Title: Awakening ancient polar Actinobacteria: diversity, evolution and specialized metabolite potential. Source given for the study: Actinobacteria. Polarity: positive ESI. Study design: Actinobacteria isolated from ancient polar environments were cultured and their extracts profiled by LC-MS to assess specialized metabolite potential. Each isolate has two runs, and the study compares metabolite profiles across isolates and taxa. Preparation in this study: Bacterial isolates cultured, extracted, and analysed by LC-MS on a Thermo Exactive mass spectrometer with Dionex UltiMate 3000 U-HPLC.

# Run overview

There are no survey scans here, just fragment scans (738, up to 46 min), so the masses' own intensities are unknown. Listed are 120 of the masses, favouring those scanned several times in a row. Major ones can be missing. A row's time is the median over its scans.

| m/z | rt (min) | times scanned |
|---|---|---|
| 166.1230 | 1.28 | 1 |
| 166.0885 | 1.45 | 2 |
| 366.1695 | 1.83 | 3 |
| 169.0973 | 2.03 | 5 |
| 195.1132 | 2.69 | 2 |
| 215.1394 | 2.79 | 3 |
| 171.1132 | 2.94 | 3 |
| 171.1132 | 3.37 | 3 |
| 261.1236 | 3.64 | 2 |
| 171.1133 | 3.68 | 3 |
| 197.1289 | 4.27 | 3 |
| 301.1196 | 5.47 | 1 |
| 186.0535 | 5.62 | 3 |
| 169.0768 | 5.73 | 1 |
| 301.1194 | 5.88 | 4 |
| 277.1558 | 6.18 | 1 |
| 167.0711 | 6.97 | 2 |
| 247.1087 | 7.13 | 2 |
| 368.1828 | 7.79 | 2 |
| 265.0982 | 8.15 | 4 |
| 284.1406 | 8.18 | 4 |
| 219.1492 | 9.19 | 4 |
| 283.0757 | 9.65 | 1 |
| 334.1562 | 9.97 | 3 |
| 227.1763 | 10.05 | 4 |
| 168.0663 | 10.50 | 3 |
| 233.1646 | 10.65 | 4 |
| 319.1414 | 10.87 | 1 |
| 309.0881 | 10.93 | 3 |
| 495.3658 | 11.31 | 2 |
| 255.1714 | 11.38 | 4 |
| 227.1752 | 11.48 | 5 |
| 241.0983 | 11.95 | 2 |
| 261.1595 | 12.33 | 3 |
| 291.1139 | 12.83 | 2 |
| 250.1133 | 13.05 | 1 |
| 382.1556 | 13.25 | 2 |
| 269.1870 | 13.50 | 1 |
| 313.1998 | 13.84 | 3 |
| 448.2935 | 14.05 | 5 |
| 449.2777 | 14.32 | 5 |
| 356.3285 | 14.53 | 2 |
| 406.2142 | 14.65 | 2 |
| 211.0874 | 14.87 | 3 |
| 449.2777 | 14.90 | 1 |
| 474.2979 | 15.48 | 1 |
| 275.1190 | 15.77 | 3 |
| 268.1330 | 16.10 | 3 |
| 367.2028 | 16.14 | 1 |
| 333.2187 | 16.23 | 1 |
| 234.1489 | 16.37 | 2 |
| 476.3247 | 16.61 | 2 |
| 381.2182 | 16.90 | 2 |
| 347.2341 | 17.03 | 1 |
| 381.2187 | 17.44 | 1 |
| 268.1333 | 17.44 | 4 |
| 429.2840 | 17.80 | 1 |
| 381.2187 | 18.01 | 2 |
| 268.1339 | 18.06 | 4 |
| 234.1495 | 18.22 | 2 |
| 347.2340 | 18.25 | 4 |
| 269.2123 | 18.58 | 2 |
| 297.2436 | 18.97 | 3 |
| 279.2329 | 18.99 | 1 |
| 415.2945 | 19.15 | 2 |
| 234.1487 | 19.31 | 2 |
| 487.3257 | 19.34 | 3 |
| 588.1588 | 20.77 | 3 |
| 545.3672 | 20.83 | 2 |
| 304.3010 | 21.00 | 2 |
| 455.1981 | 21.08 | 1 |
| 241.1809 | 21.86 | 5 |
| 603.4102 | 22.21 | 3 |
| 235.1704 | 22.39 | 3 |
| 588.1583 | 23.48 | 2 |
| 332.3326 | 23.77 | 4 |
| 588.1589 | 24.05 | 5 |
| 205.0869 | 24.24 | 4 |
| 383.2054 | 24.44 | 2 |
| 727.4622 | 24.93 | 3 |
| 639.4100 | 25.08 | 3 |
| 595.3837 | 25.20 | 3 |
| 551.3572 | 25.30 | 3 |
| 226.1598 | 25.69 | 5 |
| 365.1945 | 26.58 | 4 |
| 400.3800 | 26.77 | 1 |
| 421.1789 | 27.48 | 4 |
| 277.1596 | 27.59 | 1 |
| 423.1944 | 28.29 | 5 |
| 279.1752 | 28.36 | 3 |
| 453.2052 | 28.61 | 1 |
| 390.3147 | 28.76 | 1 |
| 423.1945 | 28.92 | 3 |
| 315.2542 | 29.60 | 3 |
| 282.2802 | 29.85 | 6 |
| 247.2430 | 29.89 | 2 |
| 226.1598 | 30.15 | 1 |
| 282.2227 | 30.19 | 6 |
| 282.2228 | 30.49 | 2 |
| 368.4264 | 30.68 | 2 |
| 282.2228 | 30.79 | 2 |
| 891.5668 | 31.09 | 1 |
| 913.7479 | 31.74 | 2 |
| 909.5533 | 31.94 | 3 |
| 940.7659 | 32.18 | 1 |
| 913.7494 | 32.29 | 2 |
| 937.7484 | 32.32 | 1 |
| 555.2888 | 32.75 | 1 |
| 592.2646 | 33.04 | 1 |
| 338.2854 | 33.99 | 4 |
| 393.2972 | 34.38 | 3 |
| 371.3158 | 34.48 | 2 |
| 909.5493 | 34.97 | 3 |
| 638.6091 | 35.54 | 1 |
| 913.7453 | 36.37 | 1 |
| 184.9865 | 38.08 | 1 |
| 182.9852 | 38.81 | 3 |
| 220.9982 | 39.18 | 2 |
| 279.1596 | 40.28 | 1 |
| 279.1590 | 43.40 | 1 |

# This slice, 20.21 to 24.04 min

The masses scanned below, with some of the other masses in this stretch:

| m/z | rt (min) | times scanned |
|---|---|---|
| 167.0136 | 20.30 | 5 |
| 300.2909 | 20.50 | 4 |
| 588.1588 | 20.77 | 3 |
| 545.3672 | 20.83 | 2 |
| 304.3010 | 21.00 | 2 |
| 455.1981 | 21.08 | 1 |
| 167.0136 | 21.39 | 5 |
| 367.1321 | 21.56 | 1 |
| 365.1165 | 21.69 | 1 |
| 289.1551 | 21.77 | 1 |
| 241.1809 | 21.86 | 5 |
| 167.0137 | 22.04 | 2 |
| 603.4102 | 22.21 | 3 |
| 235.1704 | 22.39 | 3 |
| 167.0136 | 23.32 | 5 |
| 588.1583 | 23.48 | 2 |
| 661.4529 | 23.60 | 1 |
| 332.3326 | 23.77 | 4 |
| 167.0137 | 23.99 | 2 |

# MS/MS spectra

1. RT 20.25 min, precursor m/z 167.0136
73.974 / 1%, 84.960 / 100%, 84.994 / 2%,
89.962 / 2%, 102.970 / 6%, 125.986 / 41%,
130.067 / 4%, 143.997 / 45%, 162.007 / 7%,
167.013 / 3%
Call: Reads as inorganic or metal-containing ion. (p = 0.80)

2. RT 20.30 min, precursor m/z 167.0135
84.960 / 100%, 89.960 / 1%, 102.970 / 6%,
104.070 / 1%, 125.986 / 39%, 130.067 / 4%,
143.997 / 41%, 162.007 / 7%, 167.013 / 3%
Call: Reads as inorganic or metal-containing ion. (p = 0.80)

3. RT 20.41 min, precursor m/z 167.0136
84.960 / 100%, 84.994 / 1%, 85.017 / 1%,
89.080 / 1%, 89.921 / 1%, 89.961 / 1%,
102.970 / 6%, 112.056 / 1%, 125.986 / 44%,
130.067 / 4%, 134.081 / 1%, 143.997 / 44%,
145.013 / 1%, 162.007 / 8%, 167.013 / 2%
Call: Reads as inorganic or metal-containing ion. (p = 0.80)

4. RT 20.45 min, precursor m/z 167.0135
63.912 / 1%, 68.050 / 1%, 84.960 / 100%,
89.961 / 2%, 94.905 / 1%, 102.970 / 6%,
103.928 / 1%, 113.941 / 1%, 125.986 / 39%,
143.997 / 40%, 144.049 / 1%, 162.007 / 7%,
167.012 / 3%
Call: Reads as inorganic or metal-containing ion. (p = 0.80)

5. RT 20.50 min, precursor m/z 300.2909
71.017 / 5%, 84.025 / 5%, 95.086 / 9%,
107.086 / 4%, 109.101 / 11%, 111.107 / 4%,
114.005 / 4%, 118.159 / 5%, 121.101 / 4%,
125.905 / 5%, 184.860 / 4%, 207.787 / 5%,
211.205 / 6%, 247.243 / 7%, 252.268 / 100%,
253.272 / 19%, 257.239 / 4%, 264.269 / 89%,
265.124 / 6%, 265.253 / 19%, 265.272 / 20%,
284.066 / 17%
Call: Likely formula C18H37NO2 ([M+H]+, ion C18H38NO2+). (p = 0.96).
Peak assignments: 95.086: C7H11+ | 107.086: C8H11+ | 109.101: C8H13+ | 121.101: C9H13+ | 247.243: C18H31+ (loss of 2 H2O + NH3) | 252.268: C17H34N+ (loss of CH4O2) | 264.269: C18H34N+ (loss of 2 H2O) | 265.253: C18H33O+ (loss of H2O + NH3)

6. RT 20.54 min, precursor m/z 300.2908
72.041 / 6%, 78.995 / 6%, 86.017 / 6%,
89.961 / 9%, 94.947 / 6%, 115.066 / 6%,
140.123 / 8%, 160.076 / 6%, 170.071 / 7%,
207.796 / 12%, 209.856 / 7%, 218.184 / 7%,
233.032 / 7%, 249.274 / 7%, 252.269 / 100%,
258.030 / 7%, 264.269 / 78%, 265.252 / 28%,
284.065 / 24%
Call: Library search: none. Candidate ion formulas, none certain: C18H38NO2+ 0.51. If right, neutral C18H37NO2, [M+H]+. If C18H38NO2+: assigned product ions: 265.252 C18H33O+, 264.269 C18H34N+, 252.269 C17H34N+. Mass differences fit H2O + NH3 to 265.252, 2 H2O to 264.269.

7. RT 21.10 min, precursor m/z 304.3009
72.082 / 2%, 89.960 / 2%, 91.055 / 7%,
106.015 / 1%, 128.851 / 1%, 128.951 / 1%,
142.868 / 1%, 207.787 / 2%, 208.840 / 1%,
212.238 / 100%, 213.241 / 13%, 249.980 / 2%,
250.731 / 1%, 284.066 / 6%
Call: The ion is C21H38N+. (p = 0.96). Likely class: Benzene and substituted derivatives. A better scan would help confirm this.
Peak assignments: 91.055: C7H7+ | 212.238: C14H30N+ (loss of C7H8)

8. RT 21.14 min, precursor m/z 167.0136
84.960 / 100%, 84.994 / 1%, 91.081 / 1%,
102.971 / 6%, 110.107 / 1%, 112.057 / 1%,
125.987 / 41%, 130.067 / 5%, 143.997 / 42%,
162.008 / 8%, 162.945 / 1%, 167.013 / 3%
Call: Reads as inorganic or metal-containing ion. (p = 0.80)

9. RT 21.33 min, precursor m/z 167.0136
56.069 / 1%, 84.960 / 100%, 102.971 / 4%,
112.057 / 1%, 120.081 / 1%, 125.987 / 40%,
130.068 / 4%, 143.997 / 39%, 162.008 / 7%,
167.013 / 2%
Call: Reads as inorganic or metal-containing ion. (p = 0.80)

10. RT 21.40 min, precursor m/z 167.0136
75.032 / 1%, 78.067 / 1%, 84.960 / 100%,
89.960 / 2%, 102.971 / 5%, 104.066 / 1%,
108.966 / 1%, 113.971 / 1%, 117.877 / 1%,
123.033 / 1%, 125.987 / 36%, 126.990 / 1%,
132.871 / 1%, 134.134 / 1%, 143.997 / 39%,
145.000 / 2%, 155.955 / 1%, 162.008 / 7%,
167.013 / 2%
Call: Reads as inorganic or metal-containing ion. (p = 0.80)

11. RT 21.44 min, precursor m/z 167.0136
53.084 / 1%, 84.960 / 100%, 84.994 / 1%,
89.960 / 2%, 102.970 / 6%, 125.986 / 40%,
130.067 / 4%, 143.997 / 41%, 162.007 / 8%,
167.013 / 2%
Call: Reads as inorganic or metal-containing ion. (p = 0.80)

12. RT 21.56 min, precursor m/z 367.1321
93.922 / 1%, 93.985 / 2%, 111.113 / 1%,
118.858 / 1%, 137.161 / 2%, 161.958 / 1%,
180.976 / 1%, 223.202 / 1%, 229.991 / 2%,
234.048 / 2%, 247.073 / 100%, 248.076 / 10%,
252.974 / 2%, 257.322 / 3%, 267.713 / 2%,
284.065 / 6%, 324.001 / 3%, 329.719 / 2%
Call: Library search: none. Candidate ion formulas, none certain: C18H24O6P+ 0.14.

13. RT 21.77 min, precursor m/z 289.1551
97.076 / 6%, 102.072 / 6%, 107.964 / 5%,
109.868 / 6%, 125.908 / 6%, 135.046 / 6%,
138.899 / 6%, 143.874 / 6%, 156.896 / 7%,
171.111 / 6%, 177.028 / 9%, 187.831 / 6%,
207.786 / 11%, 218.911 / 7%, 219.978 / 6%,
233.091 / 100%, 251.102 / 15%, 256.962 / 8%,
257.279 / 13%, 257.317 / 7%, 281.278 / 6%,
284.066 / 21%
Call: Tentative composition C12H27NaO4P+. (p = 0.58).
Ranked candidates for C12H27O4P [M+Na]+: butan-2-yl bis(2-methylpropyl) phosphate, CCC(C)OP(=O)(OCC(C)C)OCC(C)C (20%) | none of these (80%)
Peak assignments: 233.091: C8H19NaO4P+ (loss of C4H8)

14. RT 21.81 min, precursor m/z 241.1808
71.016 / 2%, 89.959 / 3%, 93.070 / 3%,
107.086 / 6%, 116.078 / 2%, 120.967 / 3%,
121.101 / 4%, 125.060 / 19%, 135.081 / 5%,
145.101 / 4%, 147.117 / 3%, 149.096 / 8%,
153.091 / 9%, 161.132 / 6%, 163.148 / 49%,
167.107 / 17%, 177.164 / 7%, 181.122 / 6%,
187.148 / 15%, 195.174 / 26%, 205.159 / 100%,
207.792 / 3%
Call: The ion is C14H25O3+. (p = 1.00).
Peak assignments: 107.086: C8H11+ (loss of C6H14O3) | 125.060: C7H9O2+ (loss of C7H16O) | 153.091: C9H13O2+ (loss of C5H12O) | 161.132: C12H17+ | 163.148: C12H19+ (loss of C2H6O3) | 167.107: C10H15O2+ (loss of C4H10O) | 177.164: C13H21+ (loss of CH2O2 + H2O) | 181.122: C11H17O2+ (loss of C3H8O) | 187.148: C14H19+ (loss of 3 H2O) | 195.174: C13H23O+ (loss of CH2O2) | 205.159: C14H21O+ (loss of 2 H2O)

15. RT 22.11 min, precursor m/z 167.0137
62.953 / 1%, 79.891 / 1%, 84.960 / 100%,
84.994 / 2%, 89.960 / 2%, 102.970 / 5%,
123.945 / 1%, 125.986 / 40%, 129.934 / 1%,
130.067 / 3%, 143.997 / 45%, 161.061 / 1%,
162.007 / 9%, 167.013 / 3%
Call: Reads as inorganic or metal-containing ion. (p = 0.80)

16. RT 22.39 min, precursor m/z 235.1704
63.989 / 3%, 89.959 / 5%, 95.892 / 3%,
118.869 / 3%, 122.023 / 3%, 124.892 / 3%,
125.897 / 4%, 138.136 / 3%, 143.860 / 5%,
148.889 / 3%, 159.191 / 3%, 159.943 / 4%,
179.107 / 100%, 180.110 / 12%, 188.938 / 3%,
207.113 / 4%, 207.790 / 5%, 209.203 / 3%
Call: Tentative composition C15H23O2+. (p = 0.88).
Peak assignments: 179.107: C11H15O2+ (loss of C4H8)

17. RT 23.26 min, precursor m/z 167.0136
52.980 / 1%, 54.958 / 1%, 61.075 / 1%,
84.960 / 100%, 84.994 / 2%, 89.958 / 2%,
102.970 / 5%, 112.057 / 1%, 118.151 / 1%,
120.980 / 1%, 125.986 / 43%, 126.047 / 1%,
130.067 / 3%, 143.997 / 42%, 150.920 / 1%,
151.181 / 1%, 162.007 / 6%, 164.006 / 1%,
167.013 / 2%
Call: Reads as inorganic or metal-containing ion. (p = 0.80)

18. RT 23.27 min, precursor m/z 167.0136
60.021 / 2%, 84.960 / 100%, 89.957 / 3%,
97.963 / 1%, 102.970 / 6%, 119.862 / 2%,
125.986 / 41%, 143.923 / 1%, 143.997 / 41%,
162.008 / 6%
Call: Reads as inorganic or metal-containing ion. (p = 0.80)

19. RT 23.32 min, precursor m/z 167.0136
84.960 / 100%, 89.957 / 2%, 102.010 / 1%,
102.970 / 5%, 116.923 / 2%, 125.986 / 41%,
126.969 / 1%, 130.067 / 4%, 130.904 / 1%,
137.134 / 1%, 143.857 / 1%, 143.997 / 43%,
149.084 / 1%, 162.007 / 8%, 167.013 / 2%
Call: Reads as inorganic or metal-containing ion. (p = 0.80)

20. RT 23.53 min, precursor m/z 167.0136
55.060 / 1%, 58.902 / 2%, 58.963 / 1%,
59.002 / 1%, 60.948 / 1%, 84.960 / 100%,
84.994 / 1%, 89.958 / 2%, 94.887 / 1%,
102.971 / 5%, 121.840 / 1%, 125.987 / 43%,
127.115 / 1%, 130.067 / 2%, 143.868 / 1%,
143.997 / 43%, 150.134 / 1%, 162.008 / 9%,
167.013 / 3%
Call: Reads as inorganic or metal-containing ion. (p = 0.80)

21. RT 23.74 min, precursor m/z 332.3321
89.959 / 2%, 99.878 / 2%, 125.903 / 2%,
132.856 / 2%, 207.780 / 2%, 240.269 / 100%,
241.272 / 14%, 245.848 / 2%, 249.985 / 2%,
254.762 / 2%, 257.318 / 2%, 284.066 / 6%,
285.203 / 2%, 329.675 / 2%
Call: Likely Benzyl-dimethyl-tetradecylammonium, CCCCCCCCCCCCCC[N+](C)(C)Cc1ccccc1 or a close isomer (C23H42N, [M]+). (p = 0.86). Likely class: Benzene and substituted derivatives. A better scan would help confirm this.
Peak assignments: 240.269: C16H34N+ (loss of C7H8)

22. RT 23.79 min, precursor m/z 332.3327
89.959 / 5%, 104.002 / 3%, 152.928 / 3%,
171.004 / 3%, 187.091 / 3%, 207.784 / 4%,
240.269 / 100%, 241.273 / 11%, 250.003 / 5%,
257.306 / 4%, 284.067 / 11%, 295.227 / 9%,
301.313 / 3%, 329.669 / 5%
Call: Likely Benzyl-dimethyl-tetradecylammonium, CCCCCCCCCCCCCC[N+](C)(C)Cc1ccccc1 or a close isomer (C23H42N, [M]+). (p = 0.86). Likely class: Benzene and substituted derivatives. A better scan would help confirm this.
Peak assignments: 240.269: C16H34N+ (loss of C7H8)

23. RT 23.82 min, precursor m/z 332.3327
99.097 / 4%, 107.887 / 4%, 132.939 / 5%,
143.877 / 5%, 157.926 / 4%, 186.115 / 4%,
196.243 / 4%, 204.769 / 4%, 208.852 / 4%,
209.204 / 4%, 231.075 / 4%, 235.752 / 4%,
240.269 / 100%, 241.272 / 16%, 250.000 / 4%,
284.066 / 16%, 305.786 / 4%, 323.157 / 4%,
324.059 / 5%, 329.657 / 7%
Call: Likely Benzyl-dimethyl-tetradecylammonium, CCCCCCCCCCCCCC[N+](C)(C)Cc1ccccc1 or a close isomer (C23H42N, [M]+). (p = 0.86). Likely class: Benzene and substituted derivatives. A better scan would help confirm this.
Peak assignments: 240.269: C16H34N+ (loss of C7H8)

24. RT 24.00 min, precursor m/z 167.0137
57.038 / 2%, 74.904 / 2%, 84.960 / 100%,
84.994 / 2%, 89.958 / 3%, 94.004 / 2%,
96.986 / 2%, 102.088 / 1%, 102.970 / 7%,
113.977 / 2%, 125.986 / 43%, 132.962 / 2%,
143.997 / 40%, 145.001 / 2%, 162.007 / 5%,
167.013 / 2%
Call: Reads as inorganic or metal-containing ion. (p = 0.80)

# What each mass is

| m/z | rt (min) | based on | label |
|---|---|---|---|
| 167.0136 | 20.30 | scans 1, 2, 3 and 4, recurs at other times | probably an inorganic or metal-containing ion (perhaps background, or a peak's tail) |
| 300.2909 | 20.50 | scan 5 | probably C18H37NO2 [M+H]+ |
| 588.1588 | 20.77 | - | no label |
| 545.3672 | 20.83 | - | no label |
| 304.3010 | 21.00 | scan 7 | probably C21H38N+ |
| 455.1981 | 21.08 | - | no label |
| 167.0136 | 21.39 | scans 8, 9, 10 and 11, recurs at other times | probably an inorganic or metal-containing ion (perhaps background, or a peak's tail) |
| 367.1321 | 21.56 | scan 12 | no label |
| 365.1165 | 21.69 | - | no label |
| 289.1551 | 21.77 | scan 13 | tentatively C12H27NaO4P+ |
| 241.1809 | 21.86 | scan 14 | C14H25O3+ |
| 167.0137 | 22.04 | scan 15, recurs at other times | probably an inorganic or metal-containing ion (perhaps background, or a peak's tail) |
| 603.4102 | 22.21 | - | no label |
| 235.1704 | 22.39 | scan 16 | tentatively C15H23O2+ |
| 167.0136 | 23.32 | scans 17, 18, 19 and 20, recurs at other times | probably an inorganic or metal-containing ion (perhaps background, or a peak's tail) |
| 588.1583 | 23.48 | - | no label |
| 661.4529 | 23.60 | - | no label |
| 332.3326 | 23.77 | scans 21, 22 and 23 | likely Benzyl-dimethyl-tetradecylammonium or an isomer, C23H42N [M]+, usually a lab contaminant |
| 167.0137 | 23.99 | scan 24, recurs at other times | probably an inorganic or metal-containing ion (perhaps background, or a peak's tail) |